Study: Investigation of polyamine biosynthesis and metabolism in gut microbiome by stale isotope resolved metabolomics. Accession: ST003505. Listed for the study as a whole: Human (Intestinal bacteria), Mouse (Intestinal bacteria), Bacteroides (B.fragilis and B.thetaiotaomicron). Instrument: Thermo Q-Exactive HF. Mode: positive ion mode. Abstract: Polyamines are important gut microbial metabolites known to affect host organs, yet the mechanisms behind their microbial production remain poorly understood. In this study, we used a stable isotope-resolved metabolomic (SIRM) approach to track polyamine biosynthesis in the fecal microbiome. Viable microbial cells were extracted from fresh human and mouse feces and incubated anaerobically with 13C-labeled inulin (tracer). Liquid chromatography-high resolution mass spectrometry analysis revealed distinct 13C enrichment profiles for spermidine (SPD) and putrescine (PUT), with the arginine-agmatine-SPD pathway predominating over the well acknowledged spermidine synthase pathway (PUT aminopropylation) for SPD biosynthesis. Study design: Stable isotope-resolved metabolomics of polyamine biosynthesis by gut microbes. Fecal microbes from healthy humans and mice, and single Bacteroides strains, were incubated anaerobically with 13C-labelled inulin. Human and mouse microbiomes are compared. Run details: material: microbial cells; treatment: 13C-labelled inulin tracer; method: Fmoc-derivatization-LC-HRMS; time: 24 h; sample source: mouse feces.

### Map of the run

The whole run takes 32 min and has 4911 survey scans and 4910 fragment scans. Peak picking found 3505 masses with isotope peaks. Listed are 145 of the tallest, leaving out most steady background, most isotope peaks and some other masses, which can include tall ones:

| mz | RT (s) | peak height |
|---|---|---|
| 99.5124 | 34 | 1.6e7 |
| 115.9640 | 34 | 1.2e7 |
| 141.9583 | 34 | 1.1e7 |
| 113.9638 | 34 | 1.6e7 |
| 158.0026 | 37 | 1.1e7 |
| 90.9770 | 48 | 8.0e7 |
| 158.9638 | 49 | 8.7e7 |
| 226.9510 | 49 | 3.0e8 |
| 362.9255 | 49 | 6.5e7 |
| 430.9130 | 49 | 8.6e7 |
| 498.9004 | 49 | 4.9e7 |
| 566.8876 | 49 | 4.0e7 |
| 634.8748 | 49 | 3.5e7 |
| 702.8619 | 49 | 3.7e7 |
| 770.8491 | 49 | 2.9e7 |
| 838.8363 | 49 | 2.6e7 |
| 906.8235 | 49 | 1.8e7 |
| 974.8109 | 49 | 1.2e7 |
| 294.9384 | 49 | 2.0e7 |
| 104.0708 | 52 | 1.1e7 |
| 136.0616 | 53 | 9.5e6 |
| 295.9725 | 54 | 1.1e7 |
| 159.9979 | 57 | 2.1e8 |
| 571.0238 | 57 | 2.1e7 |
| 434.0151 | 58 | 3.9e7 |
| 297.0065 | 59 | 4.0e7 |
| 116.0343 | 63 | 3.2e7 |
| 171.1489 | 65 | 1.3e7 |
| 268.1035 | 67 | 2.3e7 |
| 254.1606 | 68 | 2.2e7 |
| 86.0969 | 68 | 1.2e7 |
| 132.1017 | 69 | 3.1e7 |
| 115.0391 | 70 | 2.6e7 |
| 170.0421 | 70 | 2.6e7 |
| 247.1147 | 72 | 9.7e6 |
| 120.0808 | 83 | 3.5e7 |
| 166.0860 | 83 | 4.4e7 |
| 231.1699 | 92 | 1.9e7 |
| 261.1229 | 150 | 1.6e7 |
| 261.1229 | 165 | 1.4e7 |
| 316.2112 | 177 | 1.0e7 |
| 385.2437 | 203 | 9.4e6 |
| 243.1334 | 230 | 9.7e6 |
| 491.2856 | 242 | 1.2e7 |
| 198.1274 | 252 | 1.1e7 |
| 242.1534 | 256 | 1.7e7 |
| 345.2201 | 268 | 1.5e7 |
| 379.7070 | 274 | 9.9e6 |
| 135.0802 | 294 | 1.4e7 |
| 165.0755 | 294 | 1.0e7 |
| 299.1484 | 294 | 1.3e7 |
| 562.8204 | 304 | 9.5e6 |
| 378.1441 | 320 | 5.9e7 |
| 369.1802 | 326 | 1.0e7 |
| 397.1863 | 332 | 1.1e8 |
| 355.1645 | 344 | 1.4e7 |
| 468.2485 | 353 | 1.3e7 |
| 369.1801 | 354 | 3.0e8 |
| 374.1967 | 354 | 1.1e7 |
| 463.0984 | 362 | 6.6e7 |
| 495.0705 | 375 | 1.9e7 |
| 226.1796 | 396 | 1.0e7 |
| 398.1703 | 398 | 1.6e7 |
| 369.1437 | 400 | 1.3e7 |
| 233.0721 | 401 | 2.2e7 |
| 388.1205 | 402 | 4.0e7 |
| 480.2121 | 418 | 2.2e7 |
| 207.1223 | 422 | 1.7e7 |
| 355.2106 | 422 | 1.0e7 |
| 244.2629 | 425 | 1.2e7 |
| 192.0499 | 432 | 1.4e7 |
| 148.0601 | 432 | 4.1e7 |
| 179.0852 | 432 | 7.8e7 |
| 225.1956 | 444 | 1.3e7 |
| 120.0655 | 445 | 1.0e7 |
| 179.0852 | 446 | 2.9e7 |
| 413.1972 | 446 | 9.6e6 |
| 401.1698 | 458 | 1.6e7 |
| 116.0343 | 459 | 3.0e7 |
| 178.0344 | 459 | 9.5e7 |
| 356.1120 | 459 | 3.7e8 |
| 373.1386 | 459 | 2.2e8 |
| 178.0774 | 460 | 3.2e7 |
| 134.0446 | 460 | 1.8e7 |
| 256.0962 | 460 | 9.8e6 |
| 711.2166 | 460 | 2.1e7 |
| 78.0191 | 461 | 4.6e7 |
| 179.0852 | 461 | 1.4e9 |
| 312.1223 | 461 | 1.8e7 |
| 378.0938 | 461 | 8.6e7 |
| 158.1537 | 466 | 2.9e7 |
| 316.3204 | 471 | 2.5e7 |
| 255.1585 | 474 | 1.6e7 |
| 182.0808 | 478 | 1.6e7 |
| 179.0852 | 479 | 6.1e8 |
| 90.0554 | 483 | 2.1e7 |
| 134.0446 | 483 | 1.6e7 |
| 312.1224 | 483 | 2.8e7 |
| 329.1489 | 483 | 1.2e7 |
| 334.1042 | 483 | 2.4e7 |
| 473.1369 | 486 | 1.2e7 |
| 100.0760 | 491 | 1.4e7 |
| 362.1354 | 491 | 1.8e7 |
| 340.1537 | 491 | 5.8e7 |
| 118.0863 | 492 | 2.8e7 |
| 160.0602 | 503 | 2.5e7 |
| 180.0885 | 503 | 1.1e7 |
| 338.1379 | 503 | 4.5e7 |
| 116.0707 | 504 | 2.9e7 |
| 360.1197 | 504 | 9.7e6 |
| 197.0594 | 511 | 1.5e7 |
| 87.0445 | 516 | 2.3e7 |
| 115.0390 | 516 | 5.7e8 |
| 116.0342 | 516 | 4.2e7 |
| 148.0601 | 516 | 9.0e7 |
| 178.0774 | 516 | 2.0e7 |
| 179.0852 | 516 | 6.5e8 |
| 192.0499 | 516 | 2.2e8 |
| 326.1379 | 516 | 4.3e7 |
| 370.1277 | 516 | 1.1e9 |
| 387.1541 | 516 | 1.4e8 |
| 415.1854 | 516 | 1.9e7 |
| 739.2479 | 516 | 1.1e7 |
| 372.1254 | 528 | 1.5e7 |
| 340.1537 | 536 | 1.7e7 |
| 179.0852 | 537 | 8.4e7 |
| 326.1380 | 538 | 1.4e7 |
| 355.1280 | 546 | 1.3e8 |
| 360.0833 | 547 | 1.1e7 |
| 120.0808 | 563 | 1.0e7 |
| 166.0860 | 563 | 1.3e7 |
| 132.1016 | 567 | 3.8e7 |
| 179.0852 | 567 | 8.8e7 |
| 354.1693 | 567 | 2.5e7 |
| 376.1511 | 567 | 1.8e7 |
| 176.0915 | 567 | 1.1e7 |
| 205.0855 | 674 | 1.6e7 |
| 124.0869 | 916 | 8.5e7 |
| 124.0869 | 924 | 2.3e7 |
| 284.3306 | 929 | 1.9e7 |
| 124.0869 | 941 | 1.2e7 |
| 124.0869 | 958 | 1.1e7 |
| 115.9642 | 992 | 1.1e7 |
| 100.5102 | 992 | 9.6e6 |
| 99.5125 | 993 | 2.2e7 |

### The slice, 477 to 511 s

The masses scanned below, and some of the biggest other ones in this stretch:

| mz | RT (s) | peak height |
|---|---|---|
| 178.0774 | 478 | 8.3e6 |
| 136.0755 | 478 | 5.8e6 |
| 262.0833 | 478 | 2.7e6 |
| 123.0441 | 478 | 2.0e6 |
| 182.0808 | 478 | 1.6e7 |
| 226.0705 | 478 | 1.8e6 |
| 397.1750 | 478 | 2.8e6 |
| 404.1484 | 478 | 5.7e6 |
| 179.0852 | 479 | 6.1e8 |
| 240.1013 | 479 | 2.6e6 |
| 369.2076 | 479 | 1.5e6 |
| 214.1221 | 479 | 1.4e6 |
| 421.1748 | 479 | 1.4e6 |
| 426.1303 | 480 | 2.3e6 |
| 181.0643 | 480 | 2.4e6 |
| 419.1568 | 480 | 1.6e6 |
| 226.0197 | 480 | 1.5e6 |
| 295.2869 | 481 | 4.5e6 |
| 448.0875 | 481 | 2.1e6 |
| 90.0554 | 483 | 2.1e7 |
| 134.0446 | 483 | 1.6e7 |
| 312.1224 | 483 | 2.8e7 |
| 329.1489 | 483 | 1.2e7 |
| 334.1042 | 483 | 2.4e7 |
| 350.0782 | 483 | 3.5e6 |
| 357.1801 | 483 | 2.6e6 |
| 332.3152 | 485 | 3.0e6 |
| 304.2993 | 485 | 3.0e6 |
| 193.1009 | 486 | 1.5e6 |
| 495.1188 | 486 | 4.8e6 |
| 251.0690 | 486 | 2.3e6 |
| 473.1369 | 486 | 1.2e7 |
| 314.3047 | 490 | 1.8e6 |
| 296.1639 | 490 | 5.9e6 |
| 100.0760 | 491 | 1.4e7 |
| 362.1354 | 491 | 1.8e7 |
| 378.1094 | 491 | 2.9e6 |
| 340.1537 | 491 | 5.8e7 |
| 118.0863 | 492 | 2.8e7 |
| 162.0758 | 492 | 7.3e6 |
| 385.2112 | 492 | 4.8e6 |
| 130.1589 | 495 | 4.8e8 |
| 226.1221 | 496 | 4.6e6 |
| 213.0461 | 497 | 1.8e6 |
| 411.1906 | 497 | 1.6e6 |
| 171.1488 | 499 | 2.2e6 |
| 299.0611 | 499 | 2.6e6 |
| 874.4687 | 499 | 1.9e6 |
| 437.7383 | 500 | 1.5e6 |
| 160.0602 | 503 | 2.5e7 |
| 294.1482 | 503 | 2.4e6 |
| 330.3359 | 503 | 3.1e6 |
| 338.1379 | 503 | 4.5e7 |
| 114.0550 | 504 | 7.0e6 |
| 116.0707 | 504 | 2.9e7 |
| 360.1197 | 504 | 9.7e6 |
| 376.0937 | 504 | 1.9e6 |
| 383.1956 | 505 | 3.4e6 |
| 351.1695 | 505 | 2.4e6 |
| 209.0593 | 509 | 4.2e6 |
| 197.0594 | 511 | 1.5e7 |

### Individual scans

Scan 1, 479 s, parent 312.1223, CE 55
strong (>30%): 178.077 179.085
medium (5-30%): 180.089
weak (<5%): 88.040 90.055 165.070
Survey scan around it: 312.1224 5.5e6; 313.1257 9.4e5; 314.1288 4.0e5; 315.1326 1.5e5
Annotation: Ion formula C18H18NO4+; adduct and structure open. Confidence 0.98.
Peak assignments: m/z 179.085 C14H11+; m/z 178.077 C14H10+•

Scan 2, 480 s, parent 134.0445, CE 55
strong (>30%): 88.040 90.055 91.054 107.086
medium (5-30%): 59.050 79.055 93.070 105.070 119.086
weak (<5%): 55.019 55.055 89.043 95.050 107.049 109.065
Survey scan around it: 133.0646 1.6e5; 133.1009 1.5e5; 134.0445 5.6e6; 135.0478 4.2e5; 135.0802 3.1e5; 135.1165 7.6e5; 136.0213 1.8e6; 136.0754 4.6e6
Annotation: C4H8NO4+; most likely C4H7NO4 as [M+H]+. No structure assigned. Confidence 0.93.
Peak assignments: m/z 90.055 C3H8NO2+ (CO2 lost); m/z 88.040 C3H6NO2+ (CH2O2 lost); m/z 59.050 C3H7O+ (CHNO3 lost)
Structure candidates for C4H7NO4 [M+H]+, most likely first: 2-[carboxy(methyl)amino]acetic acid, CN(CC(=O)O)C(=O)O 17%; 2-(carboxyamino)propanoic acid, CC(NC(=O)O)C(=O)O 14%; Aspartic acid, NC(CC(=O)O)C(=O)O 9%; carboxy (2S)-2-aminopropanoate, CC(N)C(=O)OC(=O)O 6%; Iminodiacetic acid, O=C(O)CNCC(=O)O 4%; something else 50%

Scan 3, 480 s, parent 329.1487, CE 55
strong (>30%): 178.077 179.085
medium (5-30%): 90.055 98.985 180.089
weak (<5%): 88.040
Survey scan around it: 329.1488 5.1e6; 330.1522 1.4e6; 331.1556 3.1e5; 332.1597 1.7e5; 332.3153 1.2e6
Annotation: Appears at about the same time as scan 1, and the two masses fit one molecule, C18H17NO4, as [M+H]+ there and [M+NH4]+ here. The ion is then C18H21N2O4+.
Peak assignments: m/z 179.085 C14H11+; m/z 178.077 C14H10+•; m/z 90.055 C3H8NO2+
Structure candidates for C18H17NO4 [M+NH4]+, most likely first: Fmoc-Ala-OH, CC(NC(=O)OCC1c2ccccc2-c2ccccc21)C(=O)O 43%; Fmoc-Sar-OH, CN(CC(=O)O)C(=O)OCC1c2ccccc2-c2ccccc21 13%; something else 44%

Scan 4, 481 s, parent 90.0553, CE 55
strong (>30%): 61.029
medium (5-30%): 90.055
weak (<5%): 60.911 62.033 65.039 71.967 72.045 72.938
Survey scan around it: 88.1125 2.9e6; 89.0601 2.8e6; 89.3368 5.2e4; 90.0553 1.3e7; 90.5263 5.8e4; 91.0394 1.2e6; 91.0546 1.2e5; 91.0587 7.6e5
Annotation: Elutes with scan 2, whose fragments include this mass, so it may be a piece formed before the scan. From this scan alone: Ion formula C3H8NO2+; adduct and structure open. Confidence 0.92.
Peak assignments: m/z 90.055 C3H8NO2+ precursor; m/z 61.029 C2H5O2+ (CH3N lost)

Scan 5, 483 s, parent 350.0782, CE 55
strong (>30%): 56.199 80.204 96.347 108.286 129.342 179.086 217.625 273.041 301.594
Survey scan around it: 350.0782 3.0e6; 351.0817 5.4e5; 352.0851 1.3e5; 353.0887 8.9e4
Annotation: Appears at about the same time as scan 3, and together they fit one molecule, C18H17NO4, as [M+NH4]+ there and [M+K]+ here. So this ion is probably C18H17KNO4+.

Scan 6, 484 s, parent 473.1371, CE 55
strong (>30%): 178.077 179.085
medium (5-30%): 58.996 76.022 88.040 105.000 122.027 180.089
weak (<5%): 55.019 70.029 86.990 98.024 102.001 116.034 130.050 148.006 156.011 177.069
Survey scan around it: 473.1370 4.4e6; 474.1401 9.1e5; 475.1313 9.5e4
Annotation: Ion formula C23H25N2O7S+; adduct and structure open. Confidence 0.98.
Peak assignments: m/z 122.027 C3H8NO2S+; m/z 105.000 C3H5O2S+; m/z 98.024 C4H4NO2+; m/z 88.040 C3H6NO2+; m/z 76.022 C2H6NS+; m/z 70.029 C3H4NO+; m/z 58.996 C2H3S+

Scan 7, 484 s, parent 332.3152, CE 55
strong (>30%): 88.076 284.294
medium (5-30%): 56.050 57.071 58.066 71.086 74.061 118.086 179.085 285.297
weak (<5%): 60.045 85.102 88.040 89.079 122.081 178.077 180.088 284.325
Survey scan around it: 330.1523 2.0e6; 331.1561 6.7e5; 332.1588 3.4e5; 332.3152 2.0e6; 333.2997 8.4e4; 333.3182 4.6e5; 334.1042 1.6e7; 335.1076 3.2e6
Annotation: Ion formula C19H42NO3+; adduct and structure open. Confidence 0.97. Likely class: Organonitrogen compounds.
Peak assignments: m/z 284.294 C18H38NO+ (CH4O2 lost); m/z 122.081 C4H12NO3+; m/z 118.086 C5H12NO2+; m/z 88.076 C4H10NO+; m/z 85.102 C6H13+; m/z 74.061 C3H8NO+; m/z 71.086 C5H11+; m/z 60.045 C2H6NO+; m/z 58.066 C3H8N+; m/z 57.071 C4H9+; m/z 56.050 C3H6N+
Structure candidates for C19H42NO3 [M]+, most likely first: CCCCCCCCCCCCCCC[N+](O)(CCO)CCO (in silico) 14%; something else 86%

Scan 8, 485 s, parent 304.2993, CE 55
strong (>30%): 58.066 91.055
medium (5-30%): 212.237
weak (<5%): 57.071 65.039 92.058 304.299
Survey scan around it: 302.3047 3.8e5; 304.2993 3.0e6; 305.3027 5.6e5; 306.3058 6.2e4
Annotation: [M]+ of C21H38N: Benzododecinium, CCCCCCCCCCCC[N+](C)(C)Cc1ccccc1, or an isomer much like it. Confidence 0.97.
Peak assignments: m/z 304.299 C21H38N+ precursor; m/z 212.237 C14H30N+ (C7H8 lost); m/z 91.055 C7H7+; m/z 58.066 C3H8N+

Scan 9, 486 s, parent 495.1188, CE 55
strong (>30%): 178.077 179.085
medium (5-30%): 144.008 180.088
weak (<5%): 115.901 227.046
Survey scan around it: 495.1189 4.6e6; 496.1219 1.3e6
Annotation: C23H24N2NaO7S+; most likely C23H24N2O7S as [M+Na]+. No structure assigned. This ion alone may not settle the call. Confidence 0.91.

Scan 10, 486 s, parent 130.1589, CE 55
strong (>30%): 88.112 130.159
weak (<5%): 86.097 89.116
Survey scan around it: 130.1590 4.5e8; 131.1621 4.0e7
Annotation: Ion formula C8H20N+; adduct and structure open. Confidence 1.00. Likely class: Organonitrogen compounds.
Peak assignments: m/z 130.159 C8H20N+ precursor; m/z 88.112 C5H14N+ (C3H6 lost)

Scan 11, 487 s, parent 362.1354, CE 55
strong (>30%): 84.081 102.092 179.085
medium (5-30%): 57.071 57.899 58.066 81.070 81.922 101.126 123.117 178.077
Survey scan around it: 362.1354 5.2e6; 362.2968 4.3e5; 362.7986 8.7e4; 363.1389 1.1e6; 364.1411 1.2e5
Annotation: C20H21NNaO4+; most likely C20H21NO4 as [M+Na]+. No structure assigned. This ion alone may not settle the call. Confidence 0.92.
Peak assignments: m/z 179.085 C14H11+; m/z 178.077 C14H10+•; m/z 123.117 C9H15+; m/z 102.092 C5H12NO+; m/z 84.081 C5H10N+; m/z 81.070 C6H9+; m/z 58.066 C3H8N+; m/z 57.071 C4H9+

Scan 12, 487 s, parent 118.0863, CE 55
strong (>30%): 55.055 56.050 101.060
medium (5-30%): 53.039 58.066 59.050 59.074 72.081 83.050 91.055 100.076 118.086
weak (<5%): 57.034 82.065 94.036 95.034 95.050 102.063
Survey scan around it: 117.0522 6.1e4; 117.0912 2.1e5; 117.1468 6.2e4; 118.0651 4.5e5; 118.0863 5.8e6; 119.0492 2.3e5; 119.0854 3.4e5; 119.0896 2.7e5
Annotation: Ion formula C5H12NO2+; adduct and structure open. Confidence 1.00.
Peak assignments: m/z 118.086 C5H12NO2+ precursor; m/z 101.060 C5H9O2+ (NH3 lost); m/z 100.076 C5H10NO+ (H2O lost); m/z 83.050 C5H7O+ (H2O + NH3 lost); m/z 82.065 C5H8N+ (2 H2O lost); m/z 72.081 C4H10N+ (CH2O2 lost); m/z 59.050 C3H7O+ (C2H5NO lost); m/z 58.066 C3H8N+ (C2H4O2 lost); m/z 56.050 C3H6N+ (C2H6O2 lost); m/z 55.055 C4H7+ (CH5NO2 lost); m/z 53.039 C4H5+

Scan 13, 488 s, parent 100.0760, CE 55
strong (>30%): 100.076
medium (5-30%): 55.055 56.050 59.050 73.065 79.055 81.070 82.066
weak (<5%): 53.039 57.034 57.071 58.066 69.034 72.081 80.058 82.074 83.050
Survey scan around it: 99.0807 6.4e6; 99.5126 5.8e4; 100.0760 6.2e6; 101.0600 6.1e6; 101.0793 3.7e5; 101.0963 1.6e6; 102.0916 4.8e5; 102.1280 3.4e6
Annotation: Comes out with scan 12, whose fragments include this mass, so it may be a piece broken off in the ion source. From this scan alone: C5H10NO+; most likely C5H9NO as [M+H]+. No structure assigned. Confidence 0.81.
Peak assignments: m/z 100.076 C5H10NO+ precursor; m/z 82.066 C5H8N+ (H2O lost); m/z 73.065 C4H9O+ (HCN lost); m/z 72.081 C4H10N+ (CO lost); m/z 69.034 C4H5O+ (CH5N lost); m/z 59.050 C3H7O+ (C2H3N lost); m/z 57.071 C4H9+ (HNCO lost); m/z 57.034 C3H5O+ (C2H5N lost); m/z 56.050 C3H6N+ (C2H4O lost); m/z 55.055 C4H7+ (CH3NO lost); m/z 53.039 C4H5+ (CH5NO lost)

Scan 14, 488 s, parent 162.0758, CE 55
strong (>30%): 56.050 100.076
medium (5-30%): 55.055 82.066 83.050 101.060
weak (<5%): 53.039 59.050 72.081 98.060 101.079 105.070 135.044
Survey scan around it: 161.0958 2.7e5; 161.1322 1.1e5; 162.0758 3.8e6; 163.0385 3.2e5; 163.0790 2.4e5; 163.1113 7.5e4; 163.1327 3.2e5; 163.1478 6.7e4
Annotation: C6H12NO4+; most likely C6H11NO4 as [M+H]+. No structure assigned. Confidence 0.99.
Peak assignments: m/z 101.060 C5H9O2+ (CH3NO2 lost); m/z 100.076 C5H10NO+ (CH2O3 lost); m/z 83.050 C5H7O+ (CH5NO3 lost); m/z 82.066 C5H8N+ (CH4O4 lost); m/z 59.050 C3H7O+; m/z 56.050 C3H6N+; m/z 55.055 C4H7+
Structure candidates for C6H11NO4 [M+H]+, most likely first: 5-(carboxyamino)pentanoic acid, O=C(O)CCCCNC(=O)O 18%; something else 82%

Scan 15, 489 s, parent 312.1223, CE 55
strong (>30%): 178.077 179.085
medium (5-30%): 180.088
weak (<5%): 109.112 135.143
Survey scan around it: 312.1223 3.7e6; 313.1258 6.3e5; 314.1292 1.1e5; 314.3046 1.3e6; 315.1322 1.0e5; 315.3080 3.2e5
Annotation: Comes out with scan 3, and the two masses fit one molecule, C18H17NO4, as [M+NH4]+ there and [M+H]+ here. So this ion is probably C18H18NO4+.
Peak assignments: m/z 179.085 C14H11+; m/z 178.077 C14H10+•

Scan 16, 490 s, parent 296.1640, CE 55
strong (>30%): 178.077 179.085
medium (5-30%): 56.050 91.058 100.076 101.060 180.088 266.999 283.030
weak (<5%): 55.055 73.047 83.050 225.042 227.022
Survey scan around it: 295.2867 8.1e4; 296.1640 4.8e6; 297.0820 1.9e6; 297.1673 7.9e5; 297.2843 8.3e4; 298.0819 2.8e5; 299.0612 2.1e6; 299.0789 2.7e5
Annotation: Ion formula C19H22NO2+; adduct and structure open. Confidence 0.99. Likely class: Fluorenes.
Peak assignments: m/z 179.085 C14H11+; m/z 178.077 C14H10+•; m/z 101.060 C5H9O2+; m/z 100.076 C5H10NO+; m/z 56.050 C3H6N+; m/z 55.055 C4H7+

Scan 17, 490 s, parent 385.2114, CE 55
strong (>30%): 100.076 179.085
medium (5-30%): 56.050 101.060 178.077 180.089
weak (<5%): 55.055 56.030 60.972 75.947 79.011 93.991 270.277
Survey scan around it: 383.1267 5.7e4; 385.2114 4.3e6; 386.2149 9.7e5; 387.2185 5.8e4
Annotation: C22H29N2O4+; most likely C22H25NO4 as [M+NH4]+. No structure assigned. Confidence 0.90. Likely class: Fluorenes.
Peak assignments: m/z 179.085 C14H11+; m/z 178.077 C14H10+•; m/z 101.060 C5H9O2+; m/z 100.076 C5H10NO+; m/z 56.050 C3H6N+
Structure candidates for C22H25NO4 [M+NH4]+, most likely first: ethyl 5-(9H-fluoren-9-ylmethoxycarbonylamino)pentanoate, CCOC(=O)CCCCNC(=O)OCC1c2ccccc2-c2ccccc21 27%; something else 73%

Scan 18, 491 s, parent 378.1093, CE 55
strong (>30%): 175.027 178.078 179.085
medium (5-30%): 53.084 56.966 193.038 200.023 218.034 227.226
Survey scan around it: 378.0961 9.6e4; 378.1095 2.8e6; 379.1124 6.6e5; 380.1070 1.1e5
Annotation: Comes out with scan 11, and the two masses fit one molecule, C20H21NO4, as [M+Na]+ there and [M+K]+ here. That would make the ion C20H21KNO4+.
Peak assignments: m/z 218.034 C10H11KO3+•; m/z 193.038 C9H7NO4+•; m/z 179.085 C14H11+; m/z 178.078 C14H10+•; m/z 175.027 C9H5NO3+•

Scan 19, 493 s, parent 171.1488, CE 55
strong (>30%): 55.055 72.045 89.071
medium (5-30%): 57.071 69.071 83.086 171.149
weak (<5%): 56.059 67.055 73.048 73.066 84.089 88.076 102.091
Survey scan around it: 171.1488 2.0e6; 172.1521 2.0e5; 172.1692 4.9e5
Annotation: C9H19N2O+; most likely C9H18N2O as [M+H]+. No structure assigned. Confidence 0.88.
Peak assignments: m/z 171.149 C9H19N2O+ precursor; m/z 89.071 C3H9N2O+ (C6H10 lost); m/z 83.086 C6H11+ (C3H8N2O lost); m/z 72.045 C3H6NO+ (C6H13N lost); m/z 69.071 C5H9+; m/z 57.071 C4H9+; m/z 55.055 C4H7+
Structure candidates for C9H18N2O [M+H]+, most likely first: 3-Cyclohexyl-1,1-dimethylurea, CN(C)C(=O)NC1CCCCC1 27%; something else 73%

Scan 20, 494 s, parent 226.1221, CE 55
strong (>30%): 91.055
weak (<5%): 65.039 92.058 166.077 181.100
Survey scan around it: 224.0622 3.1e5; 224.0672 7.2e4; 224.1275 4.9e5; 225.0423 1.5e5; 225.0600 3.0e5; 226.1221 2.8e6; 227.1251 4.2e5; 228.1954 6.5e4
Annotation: Ion formula C15H16NO+; adduct and structure open. Confidence 1.00.
Peak assignments: m/z 91.055 C7H7+

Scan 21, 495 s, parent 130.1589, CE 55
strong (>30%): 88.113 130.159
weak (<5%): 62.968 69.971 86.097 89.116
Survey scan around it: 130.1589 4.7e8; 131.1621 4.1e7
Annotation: Ion formula C8H20N+; adduct and structure open. Confidence 1.00. Likely class: Organonitrogen compounds.
Peak assignments: m/z 130.159 C8H20N+ precursor; m/z 88.113 C5H14N+ (C3H6 lost)

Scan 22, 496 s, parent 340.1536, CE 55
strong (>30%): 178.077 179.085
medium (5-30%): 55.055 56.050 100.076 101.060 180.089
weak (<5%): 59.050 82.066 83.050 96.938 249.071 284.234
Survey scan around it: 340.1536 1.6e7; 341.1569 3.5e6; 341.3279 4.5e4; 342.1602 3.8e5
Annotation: Comes out with scan 11, and together they fit one molecule, C20H21NO4, as [M+Na]+ there and [M+H]+ here. [M+H]+ of C20H21NO4; a weak lead is 5-(9H-fluoren-9-ylmethoxycarbonylamino)pentanoic acid, O=C(O)CCCCNC(=O)OCC1c2ccccc2-c2ccccc21 or something close to it. Confidence 0.51. Likely class: Fluorenes.
Peak assignments: m/z 179.085 C14H11+; m/z 178.077 C14H10+•; m/z 101.060 C5H9O2+; m/z 100.076 C5H10NO+; m/z 56.050 C3H6N+; m/z 55.055 C4H7+
Structure candidates for C20H21NO4 [M+H]+, most likely first: 5-(9H-fluoren-9-ylmethoxycarbonylamino)pentanoic acid, O=C(O)CCCCNC(=O)OCC1c2ccccc2-c2ccccc21 42%; Fmoc-valine, CC(C)C(NC(=O)OCC1c2ccccc2-c2ccccc21)C(=O)O 7%; something else 51%

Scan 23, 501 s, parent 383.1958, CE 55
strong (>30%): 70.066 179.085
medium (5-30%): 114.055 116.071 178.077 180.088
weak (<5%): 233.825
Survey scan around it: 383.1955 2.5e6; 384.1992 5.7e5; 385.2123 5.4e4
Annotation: Best ion formula, uncertain: C22H27N2O4+. Confidence 0.76.
Peak assignments: m/z 179.085 C14H11+; m/z 178.077 C14H10+•; m/z 116.071 C5H10NO2+; m/z 114.055 C5H8NO2+; m/z 70.066 C4H8N+

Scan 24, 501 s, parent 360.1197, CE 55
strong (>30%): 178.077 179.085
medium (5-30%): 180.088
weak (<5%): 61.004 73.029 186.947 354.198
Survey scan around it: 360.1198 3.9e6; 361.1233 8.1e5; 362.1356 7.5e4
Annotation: Best ion formula, uncertain: C20H19NNaO4+. Confidence 0.64. Likely class: Fluorenes.
Peak assignments: m/z 179.085 C14H11+; m/z 178.077 C14H10+•; m/z 73.029 C3H5O2+

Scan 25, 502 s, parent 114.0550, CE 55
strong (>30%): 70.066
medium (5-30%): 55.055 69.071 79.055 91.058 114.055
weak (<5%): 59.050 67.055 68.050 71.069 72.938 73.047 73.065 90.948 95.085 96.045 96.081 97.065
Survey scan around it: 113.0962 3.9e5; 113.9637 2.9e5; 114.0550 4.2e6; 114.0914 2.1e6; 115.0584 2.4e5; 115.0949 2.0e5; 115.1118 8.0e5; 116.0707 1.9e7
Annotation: Ion formula C5H8NO2+; adduct and structure open. Possibly formed in the source. Confidence 0.99.
Peak assignments: m/z 114.055 C5H8NO2+ precursor; m/z 70.066 C4H8N+ (CO2 lost); m/z 55.055 C4H7+ (CHNO2 lost)

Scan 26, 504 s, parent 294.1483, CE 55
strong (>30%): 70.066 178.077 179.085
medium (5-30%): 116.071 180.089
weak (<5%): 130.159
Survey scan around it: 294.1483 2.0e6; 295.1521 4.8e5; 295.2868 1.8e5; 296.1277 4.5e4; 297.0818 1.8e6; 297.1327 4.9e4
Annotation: Tentatively 9H-fluoren-9-ylmethyl pyrrolidine-2-carboxylate, O=C(OCC1c2ccccc2-c2ccccc21)C1CCCN1 (C19H19NO2, [M+H]+). Confidence 0.51.
Peak assignments: m/z 179.085 C14H11+; m/z 178.077 C14H10+•; m/z 116.071 C5H10NO2+; m/z 70.066 C4H8N+
Structure candidates for C19H19NO2 [M+H]+, most likely first: 9H-fluoren-9-ylmethyl pyrrolidine-2-carboxylate, O=C(OCC1c2ccccc2-c2ccccc21)C1CCCN1 51%; something else 49%

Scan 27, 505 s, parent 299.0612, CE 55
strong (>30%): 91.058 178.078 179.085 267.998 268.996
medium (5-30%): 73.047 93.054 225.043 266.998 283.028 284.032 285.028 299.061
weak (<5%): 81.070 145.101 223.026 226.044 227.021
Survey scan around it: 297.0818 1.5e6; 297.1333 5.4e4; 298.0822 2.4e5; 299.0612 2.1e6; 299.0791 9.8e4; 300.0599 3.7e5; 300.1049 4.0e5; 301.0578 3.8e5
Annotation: Low-mass fragments fit 93.054 C3H9O3+. Tentative formulas, best first: C13H16ClN2O2S+, score 0.10.

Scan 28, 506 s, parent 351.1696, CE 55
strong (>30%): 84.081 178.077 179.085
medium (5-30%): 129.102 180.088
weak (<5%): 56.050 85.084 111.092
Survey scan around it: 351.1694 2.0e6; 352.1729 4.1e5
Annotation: C21H23N2O3+; most likely C21H22N2O3 as [M+H]+. No structure assigned. Confidence 0.79. Likely class: Fluorenes.
Peak assignments: m/z 179.085 C14H11+; m/z 178.077 C14H10+•; m/z 129.102 C6H13N2O+; m/z 84.081 C5H10N+
Structure candidates, most likely first: 9H-fluoren-9-ylmethyl N-[(3S)-2-oxoazepan-3-yl]carbamate, O=C(NC1CCCCNC1=O)OCC1c2ccccc2-c2ccccc21 as [M+H]+ 43%; Fmoc-Lys-OH, NCCCCC(NC(=O)OCC1c2ccccc2-c2ccccc21)C(=O)O as [M+H-H2O]+ 16%; something else 41%

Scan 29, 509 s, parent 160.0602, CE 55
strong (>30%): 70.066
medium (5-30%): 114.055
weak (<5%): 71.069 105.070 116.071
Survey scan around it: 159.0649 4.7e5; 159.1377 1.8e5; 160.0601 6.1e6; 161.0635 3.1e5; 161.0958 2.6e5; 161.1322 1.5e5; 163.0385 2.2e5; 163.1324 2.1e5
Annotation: Tentatively pyrrolidine-1,2-dicarboxylic acid, O=C(O)C1CCCN1C(=O)O (C6H9NO4, [M+H]+). Confidence 0.56. Likely class: Carboxylic acids and derivatives.
Peak assignments: m/z 114.055 C5H8NO2+ (CH2O2 lost); m/z 70.066 C4H8N+ (C2H2O4 lost)
Structure candidates for C6H9NO4 [M+H]+, most likely first: pyrrolidine-1,2-dicarboxylic acid, O=C(O)C1CCCN1C(=O)O 56%; O=COC(=O)OC1CCCN1 (in silico) 3%; something else 41%

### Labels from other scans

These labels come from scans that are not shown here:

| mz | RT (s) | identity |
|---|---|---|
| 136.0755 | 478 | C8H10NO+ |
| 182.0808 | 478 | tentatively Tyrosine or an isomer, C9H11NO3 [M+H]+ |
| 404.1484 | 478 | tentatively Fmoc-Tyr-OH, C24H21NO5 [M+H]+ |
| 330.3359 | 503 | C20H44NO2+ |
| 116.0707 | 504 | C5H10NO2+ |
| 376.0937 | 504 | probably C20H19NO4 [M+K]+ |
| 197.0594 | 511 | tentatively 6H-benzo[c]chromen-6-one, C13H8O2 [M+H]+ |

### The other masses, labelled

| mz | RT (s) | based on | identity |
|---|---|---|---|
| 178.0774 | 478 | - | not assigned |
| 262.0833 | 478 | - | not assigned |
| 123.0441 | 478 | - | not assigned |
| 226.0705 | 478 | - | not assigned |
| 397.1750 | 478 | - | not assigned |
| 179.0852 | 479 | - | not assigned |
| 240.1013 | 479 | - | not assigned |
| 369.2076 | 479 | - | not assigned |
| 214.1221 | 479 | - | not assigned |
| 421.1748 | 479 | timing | probably [M+NH4]+ of the molecule that gives 404.1484 (tentatively Fmoc-Tyr-OH) |
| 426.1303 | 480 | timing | probably [M+Na]+ of the molecule that gives 404.1484 (tentatively Fmoc-Tyr-OH) |
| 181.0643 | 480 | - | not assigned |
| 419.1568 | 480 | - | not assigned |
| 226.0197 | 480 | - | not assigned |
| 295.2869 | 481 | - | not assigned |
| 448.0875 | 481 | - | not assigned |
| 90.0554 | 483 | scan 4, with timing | C3H8NO2+, probably an in-source fragment of the molecule that gives 134.0446 (C4H7NO4) |
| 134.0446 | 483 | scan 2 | probably C4H7NO4 [M+H]+ |
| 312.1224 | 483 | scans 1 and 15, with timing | probably [M+H]+ of the molecule that gives 329.1489 (C18H17NO4) |
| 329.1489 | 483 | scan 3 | probably C18H17NO4 [M+NH4]+ |
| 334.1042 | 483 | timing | probably [M+Na]+ of the molecule that gives 329.1489 (C18H17NO4) |
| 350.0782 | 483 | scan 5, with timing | probably [M+K]+ of the molecule that gives 329.1489 (C18H17NO4) |
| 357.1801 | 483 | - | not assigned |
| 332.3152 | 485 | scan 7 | C19H42NO3+ |
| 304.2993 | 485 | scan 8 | Benzododecinium or an isomer, C21H38N [M]+, usually a lab contaminant |
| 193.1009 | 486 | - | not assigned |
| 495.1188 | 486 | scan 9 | probably C23H24N2O7S [M+Na]+ |
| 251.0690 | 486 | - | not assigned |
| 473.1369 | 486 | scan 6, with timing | probably [M+H]+ of the molecule that gives 495.1188 (C23H24N2O7S) |
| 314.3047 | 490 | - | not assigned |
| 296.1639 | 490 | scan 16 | C19H22NO2+ |
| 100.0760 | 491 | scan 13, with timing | C5H10NO+, probably an in-source fragment of the molecule that gives 340.1537 (C20H21NO4) |
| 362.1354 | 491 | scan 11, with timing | probably [M+Na]+ of the molecule that gives 340.1537 (C20H21NO4) |
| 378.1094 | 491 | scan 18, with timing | probably [M+K]+ of the molecule that gives 340.1537 (C20H21NO4) |
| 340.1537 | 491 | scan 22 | tentatively 5-(9H-fluoren-9-ylmethoxycarbonylamino)pentanoic acid or an isomer, C20H21NO4 [M+H]+ |
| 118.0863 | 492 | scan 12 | C5H12NO2+ |
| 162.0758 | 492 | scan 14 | probably C6H11NO4 [M+H]+ |
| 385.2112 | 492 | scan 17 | probably C22H25NO4 [M+NH4]+ |
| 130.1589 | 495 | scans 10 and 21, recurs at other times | C8H20N+ (perhaps background, or a peak's tail) |
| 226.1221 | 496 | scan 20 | C15H16NO+ |
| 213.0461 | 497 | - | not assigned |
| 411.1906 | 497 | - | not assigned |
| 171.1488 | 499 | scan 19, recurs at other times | probably C9H18N2O [M+H]+ (perhaps background, or a peak's tail) |
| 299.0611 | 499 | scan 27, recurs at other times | not assigned (perhaps background, or a peak's tail) |
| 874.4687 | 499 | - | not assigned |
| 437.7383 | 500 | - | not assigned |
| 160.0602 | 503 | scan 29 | tentatively pyrrolidine-1,2-dicarboxylic acid, C6H9NO4 [M+H]+ |
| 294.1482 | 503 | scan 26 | tentatively 9H-fluoren-9-ylmethyl pyrrolidine-2-carboxylate, C19H19NO2 [M+H]+ |
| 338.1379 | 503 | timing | probably [M+H]+ of the molecule that gives 376.0937 (C20H19NO4) |
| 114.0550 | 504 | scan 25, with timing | C5H8NO2+, probably an in-source fragment of the molecule that gives 160.0602 (tentatively pyrrolidine-1,2-dicarboxylic acid) |
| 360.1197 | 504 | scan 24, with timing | probably [M+Na]+ of the molecule that gives 376.0937 (C20H19NO4) |
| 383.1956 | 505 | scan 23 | tentatively C22H27N2O4+ |
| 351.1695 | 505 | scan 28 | probably C21H22N2O3 [M+H]+ |
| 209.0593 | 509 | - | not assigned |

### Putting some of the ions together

- At 478 s, 3 masses probably come from one molecule, tentatively Fmoc-Tyr-OH (C24H21NO5): 404.1484 [M+H]+, 426.1303 [M+Na]+ and 421.1748 [M+NH4]+.
- At 483 s, 2 masses probably come from one molecule, C4H7NO4: 134.0446 [M+H]+ and 90.0554 fragment.
- At 483 s, 4 masses probably come from one molecule, C18H17NO4: 329.1489 [M+NH4]+, 312.1224 [M+H]+, 334.1042 [M+Na]+ and 350.0782 [M+K]+.
- At 486 s, 2 masses probably come from one molecule, C23H24N2O7S: 495.1188 [M+Na]+ and 473.1369 [M+H]+.
- At 491 s, 4 masses probably come from one molecule, tentatively 5-(9H-fluoren-9-ylmethoxycarbonylamino)pentanoic acid or an isomer (C20H21NO4): 340.1537 [M+H]+, 362.1354 [M+Na]+, 378.1094 [M+K]+ and 100.0760 fragment.
- At 503 s, 2 masses probably come from one molecule, tentatively pyrrolidine-1,2-dicarboxylic acid (C6H9NO4): 160.0602 [M+H]+ and 114.0550 fragment.
- At 504 s, 3 masses probably come from one molecule, C20H19NO4: 376.0937 [M+K]+, 338.1379 [M+H]+ and 360.1197 [M+Na]+.